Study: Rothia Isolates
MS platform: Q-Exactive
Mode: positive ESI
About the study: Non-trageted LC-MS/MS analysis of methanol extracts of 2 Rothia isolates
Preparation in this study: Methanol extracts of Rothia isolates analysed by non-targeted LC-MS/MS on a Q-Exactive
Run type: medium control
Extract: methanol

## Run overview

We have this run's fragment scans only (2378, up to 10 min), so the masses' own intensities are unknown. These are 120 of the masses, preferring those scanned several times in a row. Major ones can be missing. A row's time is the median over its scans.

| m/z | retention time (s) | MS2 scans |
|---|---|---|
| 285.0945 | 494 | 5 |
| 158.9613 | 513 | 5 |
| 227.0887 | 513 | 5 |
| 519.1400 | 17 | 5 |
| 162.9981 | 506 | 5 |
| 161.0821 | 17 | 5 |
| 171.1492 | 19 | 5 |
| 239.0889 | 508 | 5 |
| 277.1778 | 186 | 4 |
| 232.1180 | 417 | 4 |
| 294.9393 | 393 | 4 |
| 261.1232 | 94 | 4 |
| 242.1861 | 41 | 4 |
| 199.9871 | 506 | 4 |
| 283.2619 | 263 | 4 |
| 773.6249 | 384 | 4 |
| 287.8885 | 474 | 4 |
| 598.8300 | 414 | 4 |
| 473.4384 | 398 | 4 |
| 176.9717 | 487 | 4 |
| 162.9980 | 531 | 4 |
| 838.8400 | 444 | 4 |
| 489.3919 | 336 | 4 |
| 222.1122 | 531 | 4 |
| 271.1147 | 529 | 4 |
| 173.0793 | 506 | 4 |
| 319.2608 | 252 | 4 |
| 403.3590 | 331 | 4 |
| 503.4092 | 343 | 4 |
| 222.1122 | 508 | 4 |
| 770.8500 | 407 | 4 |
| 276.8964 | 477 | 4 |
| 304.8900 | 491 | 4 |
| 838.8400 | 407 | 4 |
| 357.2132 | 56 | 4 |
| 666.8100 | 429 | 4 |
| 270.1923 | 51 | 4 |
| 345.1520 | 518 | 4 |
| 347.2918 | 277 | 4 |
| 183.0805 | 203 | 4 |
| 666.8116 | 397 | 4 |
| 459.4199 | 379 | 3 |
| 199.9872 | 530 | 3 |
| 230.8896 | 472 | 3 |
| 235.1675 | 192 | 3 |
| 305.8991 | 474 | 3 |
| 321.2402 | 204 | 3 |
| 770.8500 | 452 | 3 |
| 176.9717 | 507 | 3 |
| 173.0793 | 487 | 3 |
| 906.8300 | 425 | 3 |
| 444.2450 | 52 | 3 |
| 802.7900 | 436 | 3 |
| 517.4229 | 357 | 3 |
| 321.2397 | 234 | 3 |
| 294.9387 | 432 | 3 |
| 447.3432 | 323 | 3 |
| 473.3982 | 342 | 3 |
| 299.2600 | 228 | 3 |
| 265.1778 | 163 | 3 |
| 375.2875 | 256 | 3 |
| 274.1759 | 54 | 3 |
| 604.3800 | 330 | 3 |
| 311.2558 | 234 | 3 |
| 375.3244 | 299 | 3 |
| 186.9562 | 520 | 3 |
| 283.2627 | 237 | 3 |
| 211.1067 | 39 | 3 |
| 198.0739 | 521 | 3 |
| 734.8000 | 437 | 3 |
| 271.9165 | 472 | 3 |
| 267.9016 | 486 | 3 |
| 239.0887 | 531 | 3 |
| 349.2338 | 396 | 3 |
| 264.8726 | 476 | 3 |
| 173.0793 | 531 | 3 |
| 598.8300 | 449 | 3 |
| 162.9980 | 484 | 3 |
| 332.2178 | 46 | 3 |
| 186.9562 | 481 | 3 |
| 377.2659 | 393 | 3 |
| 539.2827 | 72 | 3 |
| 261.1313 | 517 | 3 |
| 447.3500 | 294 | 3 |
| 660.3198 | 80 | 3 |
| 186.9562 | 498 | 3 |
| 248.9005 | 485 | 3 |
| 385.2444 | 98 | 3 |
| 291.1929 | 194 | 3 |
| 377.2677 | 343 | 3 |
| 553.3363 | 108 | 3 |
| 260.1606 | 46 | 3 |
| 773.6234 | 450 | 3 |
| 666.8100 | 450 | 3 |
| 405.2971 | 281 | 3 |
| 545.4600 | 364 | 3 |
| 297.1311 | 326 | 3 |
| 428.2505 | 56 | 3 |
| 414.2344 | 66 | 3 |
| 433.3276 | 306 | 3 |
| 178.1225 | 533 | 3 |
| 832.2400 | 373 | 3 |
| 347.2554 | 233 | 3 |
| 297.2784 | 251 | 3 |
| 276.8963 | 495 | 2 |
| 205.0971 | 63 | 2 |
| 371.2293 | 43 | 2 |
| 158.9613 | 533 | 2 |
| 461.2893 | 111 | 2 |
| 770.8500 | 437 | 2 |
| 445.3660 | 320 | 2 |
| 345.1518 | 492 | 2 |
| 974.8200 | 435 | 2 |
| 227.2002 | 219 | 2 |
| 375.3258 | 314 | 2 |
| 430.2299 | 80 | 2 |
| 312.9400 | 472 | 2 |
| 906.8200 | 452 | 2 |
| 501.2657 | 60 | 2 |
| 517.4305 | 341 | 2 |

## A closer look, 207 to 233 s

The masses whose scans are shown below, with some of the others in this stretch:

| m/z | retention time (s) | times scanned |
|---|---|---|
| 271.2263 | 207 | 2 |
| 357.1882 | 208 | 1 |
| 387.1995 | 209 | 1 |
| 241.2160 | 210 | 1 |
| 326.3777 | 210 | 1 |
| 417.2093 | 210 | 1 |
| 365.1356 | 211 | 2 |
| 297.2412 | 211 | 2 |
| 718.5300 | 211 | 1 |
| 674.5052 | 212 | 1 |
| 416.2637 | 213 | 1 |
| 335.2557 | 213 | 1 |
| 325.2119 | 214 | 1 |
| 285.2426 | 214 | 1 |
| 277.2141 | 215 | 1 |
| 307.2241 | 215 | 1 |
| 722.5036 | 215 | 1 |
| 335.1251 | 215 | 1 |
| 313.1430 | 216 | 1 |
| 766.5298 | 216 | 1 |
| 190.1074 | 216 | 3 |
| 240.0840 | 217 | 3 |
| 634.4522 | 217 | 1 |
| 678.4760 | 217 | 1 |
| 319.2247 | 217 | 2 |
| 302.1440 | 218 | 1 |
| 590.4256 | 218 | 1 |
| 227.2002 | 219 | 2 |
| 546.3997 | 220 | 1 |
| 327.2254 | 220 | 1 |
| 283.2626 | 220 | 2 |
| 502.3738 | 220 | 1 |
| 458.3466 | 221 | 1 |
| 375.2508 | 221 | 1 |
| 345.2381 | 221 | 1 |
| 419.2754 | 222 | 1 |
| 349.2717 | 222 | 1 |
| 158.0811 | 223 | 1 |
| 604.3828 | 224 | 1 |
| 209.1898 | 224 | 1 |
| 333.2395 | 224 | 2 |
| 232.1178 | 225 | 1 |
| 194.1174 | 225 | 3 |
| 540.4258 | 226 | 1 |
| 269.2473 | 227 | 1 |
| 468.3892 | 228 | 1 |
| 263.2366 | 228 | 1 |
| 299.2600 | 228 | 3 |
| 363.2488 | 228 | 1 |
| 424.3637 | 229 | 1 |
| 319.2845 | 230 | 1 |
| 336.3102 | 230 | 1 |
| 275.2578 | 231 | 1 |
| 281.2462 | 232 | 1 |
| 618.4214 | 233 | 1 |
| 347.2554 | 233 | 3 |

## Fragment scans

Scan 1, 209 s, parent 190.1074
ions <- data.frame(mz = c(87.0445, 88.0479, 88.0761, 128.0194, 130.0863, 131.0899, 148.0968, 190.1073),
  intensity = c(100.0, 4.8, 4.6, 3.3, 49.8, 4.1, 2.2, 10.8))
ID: Ion formula C8H16NO4+; adduct and structure open. Class: Carboxylic acids and derivatives.
Annotated peaks: m/z 87.0445 C4H7O2+; m/z 88.0761 C4H10NO+; m/z 130.0863 C6H12NO2+ (C2H4O2 lost); m/z 190.1073 C8H16NO4+ precursor

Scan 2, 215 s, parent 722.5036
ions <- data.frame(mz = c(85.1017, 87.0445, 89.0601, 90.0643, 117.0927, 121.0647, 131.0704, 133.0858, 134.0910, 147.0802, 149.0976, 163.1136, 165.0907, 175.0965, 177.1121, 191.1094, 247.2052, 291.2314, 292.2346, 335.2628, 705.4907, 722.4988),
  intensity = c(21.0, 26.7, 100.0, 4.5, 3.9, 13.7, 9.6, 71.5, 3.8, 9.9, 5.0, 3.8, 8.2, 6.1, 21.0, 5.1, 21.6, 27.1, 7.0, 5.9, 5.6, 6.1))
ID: [M+NH4]+ of C37H68O12; a weak lead is CCCCCCCCCc1ccc(OCCOCCOCCOCCOCCOCCOCCOCCOCCOCCOCCO)cc1 or something close to it. Class: Phenol ethers.
Structure candidates for C37H68O12 [M+NH4]+, most likely first: CCCCCCCCCc1ccc(OCCOCCOCCOCCOCCOCCOCCOCCOCCOCCOCCO)cc1, p=34%; CCCCCCC(C)(C)c1ccc(OCCOCCOCCOCCOCCOCCOCCOCCOCCOCCOCCO)cc1, p=9%; CCC(C)CCC(CC)c1ccc(OCCOCCOCCOCCOCCOCCOCCOCCOCCOCCOCCO)cc1, p=4%; something else, p=53%
Annotated peaks: m/z 85.1017 C6H13+; m/z 87.0445 C4H7O2+; m/z 89.0601 C4H9O2+; m/z 121.0647 C8H9O+; m/z 131.0704 C6H11O3+; m/z 133.0858 C6H13O3+; m/z 147.0802 C10H11O+; m/z 165.0907 C10H13O2+; m/z 175.0965 C8H15O4+; m/z 177.1121 C8H17O4+; m/z 247.2052 C17H27O+; m/z 291.2314 C19H31O2+; m/z 722.4988 C37H72NO12+ precursor

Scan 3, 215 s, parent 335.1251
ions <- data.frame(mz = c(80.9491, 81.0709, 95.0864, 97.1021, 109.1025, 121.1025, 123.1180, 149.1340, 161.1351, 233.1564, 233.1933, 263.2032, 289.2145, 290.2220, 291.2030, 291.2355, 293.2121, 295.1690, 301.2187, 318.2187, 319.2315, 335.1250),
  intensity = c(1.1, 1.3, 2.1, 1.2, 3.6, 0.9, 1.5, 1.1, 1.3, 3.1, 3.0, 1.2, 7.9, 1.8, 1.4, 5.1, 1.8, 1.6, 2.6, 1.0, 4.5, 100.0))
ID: Ion formula C19H20NaO4+; adduct and structure open. This ion alone may not settle the call.

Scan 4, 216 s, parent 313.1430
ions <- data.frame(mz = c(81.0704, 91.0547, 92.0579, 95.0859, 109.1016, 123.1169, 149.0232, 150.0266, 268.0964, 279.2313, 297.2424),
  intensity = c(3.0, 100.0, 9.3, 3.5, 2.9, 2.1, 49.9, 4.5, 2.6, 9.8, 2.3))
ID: Benzyl butyl phthalate, CCCCOC(=O)c1ccccc1C(=O)OCc1ccccc1 or a close isomer (C19H20O4, [M+H]+). Class: Benzene and substituted derivatives.
Annotated peaks: m/z 91.0547 C7H7+; m/z 149.0232 C8H5O3+

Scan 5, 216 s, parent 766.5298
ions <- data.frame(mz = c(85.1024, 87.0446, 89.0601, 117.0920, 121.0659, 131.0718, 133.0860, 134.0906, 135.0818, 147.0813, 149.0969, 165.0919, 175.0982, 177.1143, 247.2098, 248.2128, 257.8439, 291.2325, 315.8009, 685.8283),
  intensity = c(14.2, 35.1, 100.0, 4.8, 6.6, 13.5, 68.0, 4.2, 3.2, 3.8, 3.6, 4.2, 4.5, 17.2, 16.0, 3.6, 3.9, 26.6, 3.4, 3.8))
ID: [M+NH4]+ of C39H72O13; a weak lead is CCCCCCCCCc1ccc(OCCOCCOCCOCCOCCOCCOCCOCCOCCOCCOCCOCCO)cc1 or something close to it.
Structure candidates for C39H72O13 [M+NH4]+, most likely first: CCCCCCCCCc1ccc(OCCOCCOCCOCCOCCOCCOCCOCCOCCOCCOCCOCCO)cc1, p=33%; CCCCCCC(C)(C)c1ccc(OCCOCCOCCOCCOCCOCCOCCOCCOCCOCCOCCOCCO)cc1, p=4%; something else, p=63%
Annotated peaks: m/z 87.0446 C4H7O2+; m/z 89.0601 C4H9O2+; m/z 117.0920 C6H13O2+; m/z 133.0860 C6H13O3+; m/z 165.0919 C10H13O2+; m/z 177.1143 C11H15NO+•; m/z 291.2325 C19H31O2+

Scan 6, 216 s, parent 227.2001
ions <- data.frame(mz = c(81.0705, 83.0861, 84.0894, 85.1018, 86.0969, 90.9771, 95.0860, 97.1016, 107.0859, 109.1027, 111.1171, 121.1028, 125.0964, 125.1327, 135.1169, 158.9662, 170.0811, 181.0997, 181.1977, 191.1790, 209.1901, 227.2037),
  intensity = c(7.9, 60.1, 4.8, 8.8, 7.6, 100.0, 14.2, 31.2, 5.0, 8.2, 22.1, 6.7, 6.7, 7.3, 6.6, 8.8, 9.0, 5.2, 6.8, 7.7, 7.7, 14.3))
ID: Likely formula C14H26O2 ([M+H]+, ion C14H27O2+).
Annotated peaks: m/z 81.0705 C6H9+; m/z 83.0861 C6H11+; m/z 85.1018 C6H13+; m/z 95.0860 C7H11+; m/z 97.1016 C7H13+; m/z 107.0859 C8H11+; m/z 111.1171 C8H15+; m/z 125.0964 C8H13O+; m/z 125.1327 C9H17+; m/z 191.1790 C14H23+ (2 H2O lost); m/z 209.1901 C14H25O+ (H2O lost)

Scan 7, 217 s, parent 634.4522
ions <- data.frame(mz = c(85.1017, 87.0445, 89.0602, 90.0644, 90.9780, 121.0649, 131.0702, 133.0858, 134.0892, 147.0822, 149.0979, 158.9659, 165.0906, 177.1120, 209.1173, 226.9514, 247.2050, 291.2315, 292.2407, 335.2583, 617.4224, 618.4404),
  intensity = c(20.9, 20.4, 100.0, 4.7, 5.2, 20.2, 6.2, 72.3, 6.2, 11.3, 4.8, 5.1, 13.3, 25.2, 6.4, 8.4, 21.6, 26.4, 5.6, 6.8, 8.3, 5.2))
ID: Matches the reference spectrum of Nonoxynol-9. Formula C33H60O10, ion [M+NH4]+, structure CCCCCCCCCc1ccc(OCCOCCOCCOCCOCCOCCOCCOCCOCCO)cc1. Belongs to Phenol ethers.
Annotated peaks: m/z 85.1017 C6H13+ (*CCCCCC); m/z 87.0445 C4H7O2+; m/z 89.0602 C4H9O2+ (*CCOCCO); m/z 121.0649 C8H9O+; m/z 131.0702 C6H11O3+; m/z 133.0858 C6H13O3+ (*CCOCCOCCO); m/z 165.0906 C10H13O2+; m/z 177.1120 C8H17O4+ (*CCOCCOCCOCCO); m/z 209.1173 C12H17O3+; m/z 247.2050 C17H27O+ (*CCOc1ccc(CCCCCCCCC)cc1); m/z 291.2315 C19H31O2+ (*CCOCCOc1ccc(CCCCCCCCC)cc1); m/z 335.2583 C21H35O3+ (*CCOCCOCCOc1ccc(CCCCCCCCC)cc1)

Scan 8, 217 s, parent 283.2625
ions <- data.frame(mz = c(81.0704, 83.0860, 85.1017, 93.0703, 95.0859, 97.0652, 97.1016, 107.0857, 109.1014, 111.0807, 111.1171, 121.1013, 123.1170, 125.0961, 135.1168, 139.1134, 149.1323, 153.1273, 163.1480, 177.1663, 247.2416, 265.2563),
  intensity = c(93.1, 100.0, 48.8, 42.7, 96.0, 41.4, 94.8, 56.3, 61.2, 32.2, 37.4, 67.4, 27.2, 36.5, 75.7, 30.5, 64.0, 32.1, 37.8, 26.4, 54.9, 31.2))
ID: [M+H]+ of C18H34O2. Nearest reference: FA 18:1; the fit is partial. Class: fatty acid.
Annotated peaks: m/z 81.0704 C6H9+; m/z 83.0860 C6H11+; m/z 85.1017 C6H13+; m/z 93.0703 C7H9+; m/z 95.0859 C7H11+; m/z 97.0652 C6H9O+; m/z 97.1016 C7H13+; m/z 107.0857 C8H11+; m/z 109.1014 C8H13+; m/z 111.0807 C7H11O+; m/z 111.1171 C8H15+; m/z 121.1013 C9H13+; m/z 123.1170 C9H15+; m/z 125.0961 C8H13O+; m/z 135.1168 C10H15+; m/z 149.1323 C11H17+; m/z 247.2416 C18H31+ (2 H2O lost)

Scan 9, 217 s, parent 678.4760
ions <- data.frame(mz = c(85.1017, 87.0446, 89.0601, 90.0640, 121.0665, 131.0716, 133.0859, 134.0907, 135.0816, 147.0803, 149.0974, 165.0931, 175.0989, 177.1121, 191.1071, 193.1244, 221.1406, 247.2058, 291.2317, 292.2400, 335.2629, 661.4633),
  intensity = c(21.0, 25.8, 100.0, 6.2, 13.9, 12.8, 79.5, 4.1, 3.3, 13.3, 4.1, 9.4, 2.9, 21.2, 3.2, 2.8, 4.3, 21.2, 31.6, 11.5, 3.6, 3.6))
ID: [M+NH4]+ of C35H64O11; a weak lead is CCCCCCCCCc1ccc(OCCOCCOCCOCCOCCOCCOCCOCCOCCOCCO)cc1 or something close to it. Class: Phenol ethers.
Structure candidates for C35H64O11 [M+NH4]+, most likely first: CCCCCCCCCc1ccc(OCCOCCOCCOCCOCCOCCOCCOCCOCCOCCO)cc1, p=18%; CCCCCCC(C)(C)c1ccc(OCCOCCOCCOCCOCCOCCOCCOCCOCCOCCO)cc1, p=14%; CC(C)CC(C)CC(C)c1ccc(OCCOCCOCCOCCOCCOCCOCCOCCOCCOCCO)cc1, p=6%; something else, p=62%
Annotated peaks: m/z 85.1017 C6H13+; m/z 87.0446 C4H7O2+; m/z 89.0601 C4H9O2+; m/z 133.0859 C6H13O3+; m/z 147.0803 C10H11O+; m/z 177.1121 C8H17O4+; m/z 247.2058 C17H27O+; m/z 291.2317 C19H31O2+; m/z 292.2400 C19H32O2+•

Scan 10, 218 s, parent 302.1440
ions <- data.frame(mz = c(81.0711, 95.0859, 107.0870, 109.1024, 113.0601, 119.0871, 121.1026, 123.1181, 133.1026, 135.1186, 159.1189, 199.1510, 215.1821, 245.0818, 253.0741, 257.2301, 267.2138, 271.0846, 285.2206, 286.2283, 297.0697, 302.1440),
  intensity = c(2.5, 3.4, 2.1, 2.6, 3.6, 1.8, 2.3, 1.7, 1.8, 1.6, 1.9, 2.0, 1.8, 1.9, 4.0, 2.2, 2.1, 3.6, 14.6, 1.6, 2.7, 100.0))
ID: Small ions: 113.0601 C6H9O2+, 95.0859 C7H11+. Formula: undetermined. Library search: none.

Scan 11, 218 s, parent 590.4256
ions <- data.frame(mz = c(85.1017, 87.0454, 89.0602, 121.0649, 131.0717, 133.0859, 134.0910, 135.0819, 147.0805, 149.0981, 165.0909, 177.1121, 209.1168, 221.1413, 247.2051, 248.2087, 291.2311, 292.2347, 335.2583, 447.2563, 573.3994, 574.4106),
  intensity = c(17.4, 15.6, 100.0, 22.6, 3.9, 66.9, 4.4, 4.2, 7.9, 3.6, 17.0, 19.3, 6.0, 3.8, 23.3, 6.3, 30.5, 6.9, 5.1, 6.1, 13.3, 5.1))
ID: [M+NH4]+ of C31H56O9; a weak lead is CCCCCCCCCc1ccc(OCCOCCOCCOCCOCCOCCOCCOCCO)cc1 or something close to it. Class: Phenol ethers.
Structure candidates for C31H56O9 [M+NH4]+, most likely first: CCCCCCCCCc1ccc(OCCOCCOCCOCCOCCOCCOCCOCCO)cc1, p=30%; CCCCCCC(C)(C)c1ccc(OCCOCCOCCOCCOCCOCCOCCOCCO)cc1, p=20%; something else, p=50%
Annotated peaks: m/z 85.1017 C6H13+; m/z 121.0649 C8H9O+; m/z 147.0805 C10H11O+; m/z 165.0909 C10H13O2+; m/z 209.1168 C12H17O3+; m/z 247.2051 C17H27O+; m/z 291.2311 C19H31O2+; m/z 573.3994 C31H57O9+ (NH3 lost)

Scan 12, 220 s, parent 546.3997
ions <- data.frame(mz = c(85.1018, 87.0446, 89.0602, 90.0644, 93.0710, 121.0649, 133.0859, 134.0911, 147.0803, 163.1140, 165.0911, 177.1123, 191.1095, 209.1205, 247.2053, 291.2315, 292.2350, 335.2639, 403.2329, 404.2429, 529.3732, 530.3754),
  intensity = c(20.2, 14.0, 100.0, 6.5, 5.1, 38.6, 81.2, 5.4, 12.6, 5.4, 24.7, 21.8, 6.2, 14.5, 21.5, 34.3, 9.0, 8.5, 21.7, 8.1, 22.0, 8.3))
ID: [M+NH4]+ of C29H52O8; a weak lead is CCCCCCCCCc1ccc(OCCOCCOCCOCCOCCOCCOCCO)cc1 or something close to it. Class: Benzene and substituted derivatives.
Structure candidates for C29H52O8 [M+NH4]+, most likely first: CCCCCCCCCc1ccc(OCCOCCOCCOCCOCCOCCOCCO)cc1, p=22%; CCCCCCC(C)(C)c1ccc(OCCOCCOCCOCCOCCOCCOCCO)cc1, p=18%; something else, p=60%
Annotated peaks: m/z 85.1018 C6H13+; m/z 87.0446 C4H7O2+; m/z 121.0649 C8H9O+; m/z 147.0803 C10H11O+; m/z 165.0911 C10H13O2+; m/z 209.1205 C15H15N+•; m/z 247.2053 C17H27O+; m/z 291.2315 C19H31O2+; m/z 403.2329 C20H35O8+; m/z 529.3732 C29H53O8+ (NH3 lost)

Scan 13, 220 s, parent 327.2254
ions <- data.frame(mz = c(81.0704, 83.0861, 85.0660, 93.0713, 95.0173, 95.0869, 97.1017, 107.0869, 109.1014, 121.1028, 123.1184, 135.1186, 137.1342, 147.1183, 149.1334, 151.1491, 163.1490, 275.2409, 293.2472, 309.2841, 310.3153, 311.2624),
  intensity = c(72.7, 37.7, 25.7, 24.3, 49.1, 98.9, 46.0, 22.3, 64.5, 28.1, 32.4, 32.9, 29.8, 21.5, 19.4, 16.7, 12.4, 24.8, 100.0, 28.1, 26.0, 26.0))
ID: Elutes with scan 8, and together they fit one molecule, C18H34O2, as [M+H]+ there and [M+2Na-H]+ here. From this scan alone: Small ions: 109.1014 C8H13+, 97.1017 C7H13+, 83.0861 C6H11+, 81.0704 C6H9+. Formula: undetermined. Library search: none.

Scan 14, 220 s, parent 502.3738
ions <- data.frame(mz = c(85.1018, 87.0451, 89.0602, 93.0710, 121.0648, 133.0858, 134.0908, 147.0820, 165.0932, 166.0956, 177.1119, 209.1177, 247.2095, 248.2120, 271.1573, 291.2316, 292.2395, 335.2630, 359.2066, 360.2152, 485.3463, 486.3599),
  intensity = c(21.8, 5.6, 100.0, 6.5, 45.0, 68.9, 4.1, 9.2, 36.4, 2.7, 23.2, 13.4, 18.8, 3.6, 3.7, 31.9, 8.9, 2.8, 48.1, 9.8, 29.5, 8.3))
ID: Likely formula C27H48O7 ([M+NH4]+, ion C27H52NO7+). Class: Benzene and substituted derivatives.
Structure candidates for C27H48O7 [M+NH4]+, most likely first: CCCCCCC(C)(C)c1ccc(OCCOCCOCCOCCOCCOCCO)cc1, p=21%; CCCCCCCCCc1ccc(OCCOCCOCCOCCOCCOCCO)cc1, p=14%; something else, p=65%
Annotated peaks: m/z 85.1018 C6H13+; m/z 87.0451 C4H7O2+; m/z 121.0648 C8H9O+; m/z 209.1177 C12H17O3+; m/z 359.2066 C18H31O7+; m/z 485.3463 C27H49O7+ (NH3 lost)

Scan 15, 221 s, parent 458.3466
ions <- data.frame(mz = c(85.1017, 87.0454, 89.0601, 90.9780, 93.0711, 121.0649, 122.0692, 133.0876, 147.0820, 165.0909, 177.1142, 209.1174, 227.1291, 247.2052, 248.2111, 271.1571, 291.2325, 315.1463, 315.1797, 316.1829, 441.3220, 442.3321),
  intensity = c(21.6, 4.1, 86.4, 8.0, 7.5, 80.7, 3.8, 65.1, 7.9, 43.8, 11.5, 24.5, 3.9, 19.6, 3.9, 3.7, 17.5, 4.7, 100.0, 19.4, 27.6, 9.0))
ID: Ion formula C25H48NO6+; adduct and structure open. Class: Benzene and substituted derivatives.
Annotated peaks: m/z 85.1017 C6H13+; m/z 121.0649 C8H9O+; m/z 165.0909 C10H13O2+; m/z 209.1174 C12H17O3+; m/z 247.2052 C17H27O+; m/z 315.1797 C16H27O6+; m/z 441.3220 C25H45O6+ (NH3 lost)

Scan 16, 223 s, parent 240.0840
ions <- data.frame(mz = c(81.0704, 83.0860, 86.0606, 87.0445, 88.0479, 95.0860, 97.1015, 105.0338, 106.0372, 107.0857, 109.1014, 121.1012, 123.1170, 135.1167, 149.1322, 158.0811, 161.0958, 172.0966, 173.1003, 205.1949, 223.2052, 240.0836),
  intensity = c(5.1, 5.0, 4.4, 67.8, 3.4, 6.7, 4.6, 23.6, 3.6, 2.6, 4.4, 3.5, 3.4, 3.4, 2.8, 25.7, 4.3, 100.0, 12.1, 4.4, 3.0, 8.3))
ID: Small ions: 172.0966 C8H14NO3+, 158.0811 C7H12NO3+, 87.0445 C4H7O2+, 83.0860 C6H11+, 81.0704 C6H9+. Tentative formulas, best first: C9H15NNaO5+, score 0.20. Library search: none.

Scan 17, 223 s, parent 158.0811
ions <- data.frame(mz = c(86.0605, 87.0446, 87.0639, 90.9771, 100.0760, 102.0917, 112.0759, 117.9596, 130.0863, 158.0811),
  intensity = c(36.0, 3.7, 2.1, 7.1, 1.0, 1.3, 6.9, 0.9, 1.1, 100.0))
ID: Ion formula C7H12NO3+; adduct and structure open.
Annotated peaks: m/z 86.0605 C4H8NO+ (C3H4O2 lost); m/z 87.0446 C4H7O2+ (C3H5NO lost); m/z 112.0759 C6H10NO+ (CH2O2 lost); m/z 158.0811 C7H12NO3+ precursor

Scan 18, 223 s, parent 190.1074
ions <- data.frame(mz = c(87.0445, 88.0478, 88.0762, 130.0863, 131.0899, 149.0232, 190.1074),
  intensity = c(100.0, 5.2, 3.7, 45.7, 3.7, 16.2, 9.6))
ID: Ion formula C8H16NO4+; adduct and structure open. Class: Carboxylic acids and derivatives.
Annotated peaks: m/z 87.0445 C4H7O2+; m/z 130.0863 C6H12NO2+ (C2H4O2 lost); m/z 190.1074 C8H16NO4+ precursor

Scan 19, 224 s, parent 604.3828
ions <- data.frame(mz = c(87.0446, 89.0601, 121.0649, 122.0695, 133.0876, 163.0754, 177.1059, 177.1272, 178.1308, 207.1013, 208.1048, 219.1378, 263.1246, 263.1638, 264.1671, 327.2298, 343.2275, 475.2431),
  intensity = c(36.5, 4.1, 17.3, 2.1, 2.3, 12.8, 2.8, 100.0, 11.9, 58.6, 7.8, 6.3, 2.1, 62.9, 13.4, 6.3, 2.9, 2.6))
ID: Cc1cc(CCC(=O)OCCOCCOCCOC(=O)CCc2cc(C)c(O)c(C(C)(C)C)c2)cc(C(C)(C)C)c1O or a close isomer (C34H50O8, [M+NH4]+). Class: Benzene and substituted derivatives.
Structure candidates for C34H50O8 [M+NH4]+, most likely first: Cc1cc(CCC(=O)OCCOCCOCCOC(=O)CCc2cc(C)c(O)c(C(C)(C)C)c2)cc(C(C)(C)C)c1O, p=43%; something else, p=57%
Annotated peaks: m/z 87.0446 C4H7O2+; m/z 121.0649 C8H9O+; m/z 163.0754 C10H11O2+; m/z 177.1272 C12H17O+; m/z 207.1013 C12H15O3+; m/z 219.1378 C14H19O2+; m/z 263.1638 C16H23O3+

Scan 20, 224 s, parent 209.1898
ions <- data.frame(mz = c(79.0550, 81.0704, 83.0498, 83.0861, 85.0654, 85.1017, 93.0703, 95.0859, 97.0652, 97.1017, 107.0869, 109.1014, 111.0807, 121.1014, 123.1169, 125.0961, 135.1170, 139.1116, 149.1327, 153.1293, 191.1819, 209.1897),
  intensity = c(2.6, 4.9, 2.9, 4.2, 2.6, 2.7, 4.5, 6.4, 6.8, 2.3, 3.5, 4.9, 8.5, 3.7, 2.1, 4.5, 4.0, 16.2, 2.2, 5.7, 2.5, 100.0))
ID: Appears at about the same time as scan 6, and the two masses fit one molecule, C14H26O2, as [M+H]+ there and [M+H-H2O]+ here. So this ion is probably C14H25O+.
Annotated peaks: m/z 79.0550 C6H7+; m/z 81.0704 C6H9+; m/z 83.0498 C5H7O+; m/z 83.0861 C6H11+; m/z 85.0654 C5H9O+; m/z 85.1017 C6H13+; m/z 93.0703 C7H9+; m/z 95.0859 C7H11+; m/z 97.0652 C6H9O+; m/z 97.1017 C7H13+; m/z 109.1014 C8H13+; m/z 111.0807 C7H11O+ (C7H14 lost); m/z 121.1014 C9H13+ (C5H12O lost); m/z 123.1169 C9H15+ (C5H10O lost); m/z 125.0961 C8H13O+ (C6H12 lost); m/z 135.1170 C10H15+ (C4H10O lost); m/z 139.1116 C9H15O+ (C5H10 lost); m/z 149.1327 C11H17+ (C3H8O lost); m/z 209.1897 C14H25O+ precursor

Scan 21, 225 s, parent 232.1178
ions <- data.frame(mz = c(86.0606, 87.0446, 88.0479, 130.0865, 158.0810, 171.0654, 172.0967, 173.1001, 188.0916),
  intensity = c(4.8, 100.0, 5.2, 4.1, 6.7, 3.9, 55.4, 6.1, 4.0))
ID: Likely formula C10H17NO5 ([M+H]+, ion C10H18NO5+). Class: Carboxylic acids and derivatives.
Structure candidates for C10H17NO5 [M+H]+, most likely first: 2-[acetyl(2-acetyloxyethyl)amino]ethyl acetate, CC(=O)OCCN(CCOC(C)=O)C(C)=O, p=32%; something else, p=68%
Annotated peaks: m/z 86.0606 C4H8NO+; m/z 87.0446 C4H7O2+; m/z 130.0865 C6H12NO2+; m/z 158.0810 C7H12NO3+ (C3H6O2 lost); m/z 172.0967 C8H14NO3+ (C2H4O2 lost)

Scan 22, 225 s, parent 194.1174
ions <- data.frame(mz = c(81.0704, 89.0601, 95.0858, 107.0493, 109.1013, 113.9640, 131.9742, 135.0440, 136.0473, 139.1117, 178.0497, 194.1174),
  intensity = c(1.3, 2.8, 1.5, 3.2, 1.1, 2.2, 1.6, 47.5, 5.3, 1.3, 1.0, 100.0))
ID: Ion formula C11H16NO2+; adduct and structure open.
Annotated peaks: m/z 107.0493 C7H7O+ (C4H9NO lost); m/z 135.0440 C8H7O2+ (C3H9N lost); m/z 194.1174 C11H16NO2+ precursor

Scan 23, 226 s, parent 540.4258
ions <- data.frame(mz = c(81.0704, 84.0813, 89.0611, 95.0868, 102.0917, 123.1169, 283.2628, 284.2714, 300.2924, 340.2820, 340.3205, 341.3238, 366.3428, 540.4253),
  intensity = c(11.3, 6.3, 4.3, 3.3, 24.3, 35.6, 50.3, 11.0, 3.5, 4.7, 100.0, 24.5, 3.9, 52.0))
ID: Likely formula C31H57NO6 ([M+H]+, ion C31H58NO6+). Class: Fatty Acyls.
Structure candidates for C31H57NO6 [M+H]+, most likely first: CCCCCCCCCCCCCCCC(=O)OCCN1C(C)(C)CC(OC(=O)CCC(=O)O)CC1(C)C (in silico), p=23%; something else, p=77%
Annotated peaks: m/z 81.0704 C6H9+; m/z 84.0813 C5H10N+; m/z 102.0917 C5H12NO+; m/z 123.1169 C9H15+; m/z 283.2628 C18H35O2+; m/z 340.3205 C21H42NO2+; m/z 540.4253 C31H58NO6+ precursor

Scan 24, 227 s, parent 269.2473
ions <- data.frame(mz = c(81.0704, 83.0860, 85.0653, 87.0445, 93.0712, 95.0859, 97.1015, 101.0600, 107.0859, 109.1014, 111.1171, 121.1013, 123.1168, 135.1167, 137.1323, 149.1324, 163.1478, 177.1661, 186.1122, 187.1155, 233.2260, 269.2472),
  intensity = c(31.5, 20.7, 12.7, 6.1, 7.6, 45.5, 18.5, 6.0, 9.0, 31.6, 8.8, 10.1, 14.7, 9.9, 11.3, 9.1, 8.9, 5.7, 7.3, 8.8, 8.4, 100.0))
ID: Likely formula C17H32O2 ([M+H]+, ion C17H33O2+).
Annotated peaks: m/z 81.0704 C6H9+; m/z 83.0860 C6H11+; m/z 85.0653 C5H9O+; m/z 87.0445 C4H7O2+; m/z 95.0859 C7H11+; m/z 97.1015 C7H13+; m/z 101.0600 C5H9O2+; m/z 107.0859 C8H11+; m/z 109.1014 C8H13+; m/z 111.1171 C8H15+; m/z 121.1013 C9H13+; m/z 123.1168 C9H15+; m/z 135.1167 C10H15+; m/z 137.1323 C10H17+; m/z 233.2260 C17H29+ (2 H2O lost); m/z 269.2472 C17H33O2+ precursor

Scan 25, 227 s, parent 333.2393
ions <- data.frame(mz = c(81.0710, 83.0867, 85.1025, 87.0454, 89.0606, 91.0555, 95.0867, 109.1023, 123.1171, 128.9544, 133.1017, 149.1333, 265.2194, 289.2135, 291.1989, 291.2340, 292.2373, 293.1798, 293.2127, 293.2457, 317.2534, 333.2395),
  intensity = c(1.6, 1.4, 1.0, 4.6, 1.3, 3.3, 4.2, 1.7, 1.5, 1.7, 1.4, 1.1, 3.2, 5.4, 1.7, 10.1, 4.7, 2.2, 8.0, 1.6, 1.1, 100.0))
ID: Ion formula C19H34NaO3+; adduct and structure open. This ion alone may not settle the call.

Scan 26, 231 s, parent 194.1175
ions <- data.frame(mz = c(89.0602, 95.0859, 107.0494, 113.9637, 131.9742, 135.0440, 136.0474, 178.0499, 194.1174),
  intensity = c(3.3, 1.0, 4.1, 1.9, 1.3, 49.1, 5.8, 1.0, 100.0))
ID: Ion formula C11H16NO2+; adduct and structure open.
Annotated peaks: m/z 107.0494 C7H7O+ (C4H9NO lost); m/z 135.0440 C8H7O2+ (C3H9N lost); m/z 194.1174 C11H16NO2+ precursor

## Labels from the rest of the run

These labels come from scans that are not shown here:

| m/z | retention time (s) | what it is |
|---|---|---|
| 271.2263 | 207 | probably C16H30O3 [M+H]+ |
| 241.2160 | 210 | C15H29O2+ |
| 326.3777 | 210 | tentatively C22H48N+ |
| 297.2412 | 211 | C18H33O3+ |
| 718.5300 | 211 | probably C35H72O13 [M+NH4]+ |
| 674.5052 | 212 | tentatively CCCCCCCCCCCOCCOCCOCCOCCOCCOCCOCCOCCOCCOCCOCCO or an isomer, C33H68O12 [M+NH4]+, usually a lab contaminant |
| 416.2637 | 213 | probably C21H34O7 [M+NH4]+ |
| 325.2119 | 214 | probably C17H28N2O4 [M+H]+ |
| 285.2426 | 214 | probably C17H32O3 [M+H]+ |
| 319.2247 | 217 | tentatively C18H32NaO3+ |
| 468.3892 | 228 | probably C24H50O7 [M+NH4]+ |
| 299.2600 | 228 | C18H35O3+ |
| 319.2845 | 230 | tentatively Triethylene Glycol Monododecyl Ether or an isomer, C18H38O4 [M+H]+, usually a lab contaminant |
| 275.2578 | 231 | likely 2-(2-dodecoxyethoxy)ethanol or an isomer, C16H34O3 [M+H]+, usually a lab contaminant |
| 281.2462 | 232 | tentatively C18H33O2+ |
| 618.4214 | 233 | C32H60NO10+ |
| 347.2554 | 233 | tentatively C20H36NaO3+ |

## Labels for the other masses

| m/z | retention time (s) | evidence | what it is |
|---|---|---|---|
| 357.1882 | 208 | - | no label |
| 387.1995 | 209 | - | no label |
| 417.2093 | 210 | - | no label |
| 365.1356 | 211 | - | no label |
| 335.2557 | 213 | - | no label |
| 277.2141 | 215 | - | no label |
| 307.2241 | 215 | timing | probably [M+Na]+ of the molecule that gives 285.2426 (C17H32O3) |
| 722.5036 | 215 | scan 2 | tentatively CCCCCCCCCc1ccc(OCCOCCOCCOCCOCCOCCOCCOCCOCCOCCOCCO)cc1 or an isomer, C37H68O12 [M+NH4]+, usually a lab contaminant |
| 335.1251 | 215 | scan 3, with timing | probably [M+Na]+ of the molecule that gives 313.1430 (Benzyl butyl phthalate or an isomer), usually a lab contaminant |
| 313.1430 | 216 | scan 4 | Benzyl butyl phthalate or an isomer, C19H20O4 [M+H]+, usually a lab contaminant |
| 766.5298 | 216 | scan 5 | tentatively CCCCCCCCCc1ccc(OCCOCCOCCOCCOCCOCCOCCOCCOCCOCCOCCOCCO)cc1 or an isomer, C39H72O13 [M+NH4]+, usually a lab contaminant |
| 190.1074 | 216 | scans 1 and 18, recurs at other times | C8H16NO4+ (perhaps background, or a peak's tail) |
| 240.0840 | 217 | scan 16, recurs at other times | no label (perhaps background, or a peak's tail) |
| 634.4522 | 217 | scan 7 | putatively Nonoxynol-9, C33H60O10 [M+NH4]+, usually a lab contaminant |
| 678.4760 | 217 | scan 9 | tentatively CCCCCCCCCc1ccc(OCCOCCOCCOCCOCCOCCOCCOCCOCCOCCO)cc1 or an isomer, C35H64O11 [M+NH4]+, usually a lab contaminant |
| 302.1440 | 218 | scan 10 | no label |
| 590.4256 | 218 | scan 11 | tentatively CCCCCCCCCc1ccc(OCCOCCOCCOCCOCCOCCOCCOCCO)cc1 or an isomer, C31H56O9 [M+NH4]+, usually a lab contaminant |
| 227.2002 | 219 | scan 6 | probably C14H26O2 [M+H]+ |
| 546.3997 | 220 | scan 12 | tentatively CCCCCCCCCc1ccc(OCCOCCOCCOCCOCCOCCOCCO)cc1 or an isomer, C29H52O8 [M+NH4]+, usually a lab contaminant |
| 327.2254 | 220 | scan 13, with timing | probably [M+2Na-H]+ of the molecule that gives 283.2626 (tentatively FA 18:1 or an isomer) |
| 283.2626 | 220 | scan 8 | tentatively FA 18:1 or an isomer, C18H34O2 [M+H]+ |
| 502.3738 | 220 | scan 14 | probably C27H48O7 [M+NH4]+, in a PEG-type series, so probably a contaminant |
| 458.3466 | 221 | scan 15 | C25H48NO6+, in a PEG-type series, so probably a contaminant |
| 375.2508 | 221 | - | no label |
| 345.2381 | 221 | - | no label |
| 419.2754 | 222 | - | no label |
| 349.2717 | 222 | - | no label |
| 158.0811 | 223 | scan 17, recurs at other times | C7H12NO3+ (perhaps background, or a peak's tail) |
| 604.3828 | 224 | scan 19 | Cc1cc(CCC(=O)OCCOCCOCCOC(=O)CCc2cc(C)c(O)c(C(C)(C)C)c2)cc(C(C)(C)C)c1O or an isomer, C34H50O8 [M+NH4]+, usually a lab contaminant |
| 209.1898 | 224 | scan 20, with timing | probably [M+H-H2O]+ of the molecule that gives 227.2002 (C14H26O2) |
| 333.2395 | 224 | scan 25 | probably C19H34NaO3+ |
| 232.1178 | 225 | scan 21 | probably C10H17NO5 [M+H]+ |
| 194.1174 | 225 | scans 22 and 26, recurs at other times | C11H16NO2+ (perhaps background, or a peak's tail) |
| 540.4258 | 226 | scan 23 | probably C31H57NO6 [M+H]+ |
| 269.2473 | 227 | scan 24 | probably C17H32O2 [M+H]+ |
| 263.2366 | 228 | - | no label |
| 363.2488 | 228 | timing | probably [M+2Na-H]+ of the molecule that gives 319.2845 (tentatively Triethylene Glycol Monododecyl Ether or an isomer), usually a lab contaminant |
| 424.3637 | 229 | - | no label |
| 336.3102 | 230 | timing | probably [M+NH4]+ of the molecule that gives 319.2845 (tentatively Triethylene Glycol Monododecyl Ether or an isomer), usually a lab contaminant |

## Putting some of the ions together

- At 214 s, 2 masses probably come from one molecule, C17H32O3: 285.2426 [M+H]+ and 307.2241 [M+Na]+.
- At 216 s, 2 masses probably come from one molecule, Benzyl butyl phthalate or an isomer (C19H20O4), usually a lab contaminant: 313.1430 [M+H]+ and 335.1251 [M+Na]+.
- At 219 s, 2 masses probably come from one molecule, C14H26O2: 227.2002 [M+H]+ and 209.1898 [M+H-H2O]+.
- At 220 s, 2 masses probably come from one molecule, tentatively FA 18:1 or an isomer (C18H34O2): 283.2626 [M+H]+ and 327.2254 [M+2Na-H]+.
- At 230 s, 3 masses probably come from one molecule, tentatively Triethylene Glycol Monododecyl Ether or an isomer (C18H38O4), usually a lab contaminant: 319.2845 [M+H]+, 336.3102 [M+NH4]+ and 363.2488 [M+2Na-H]+.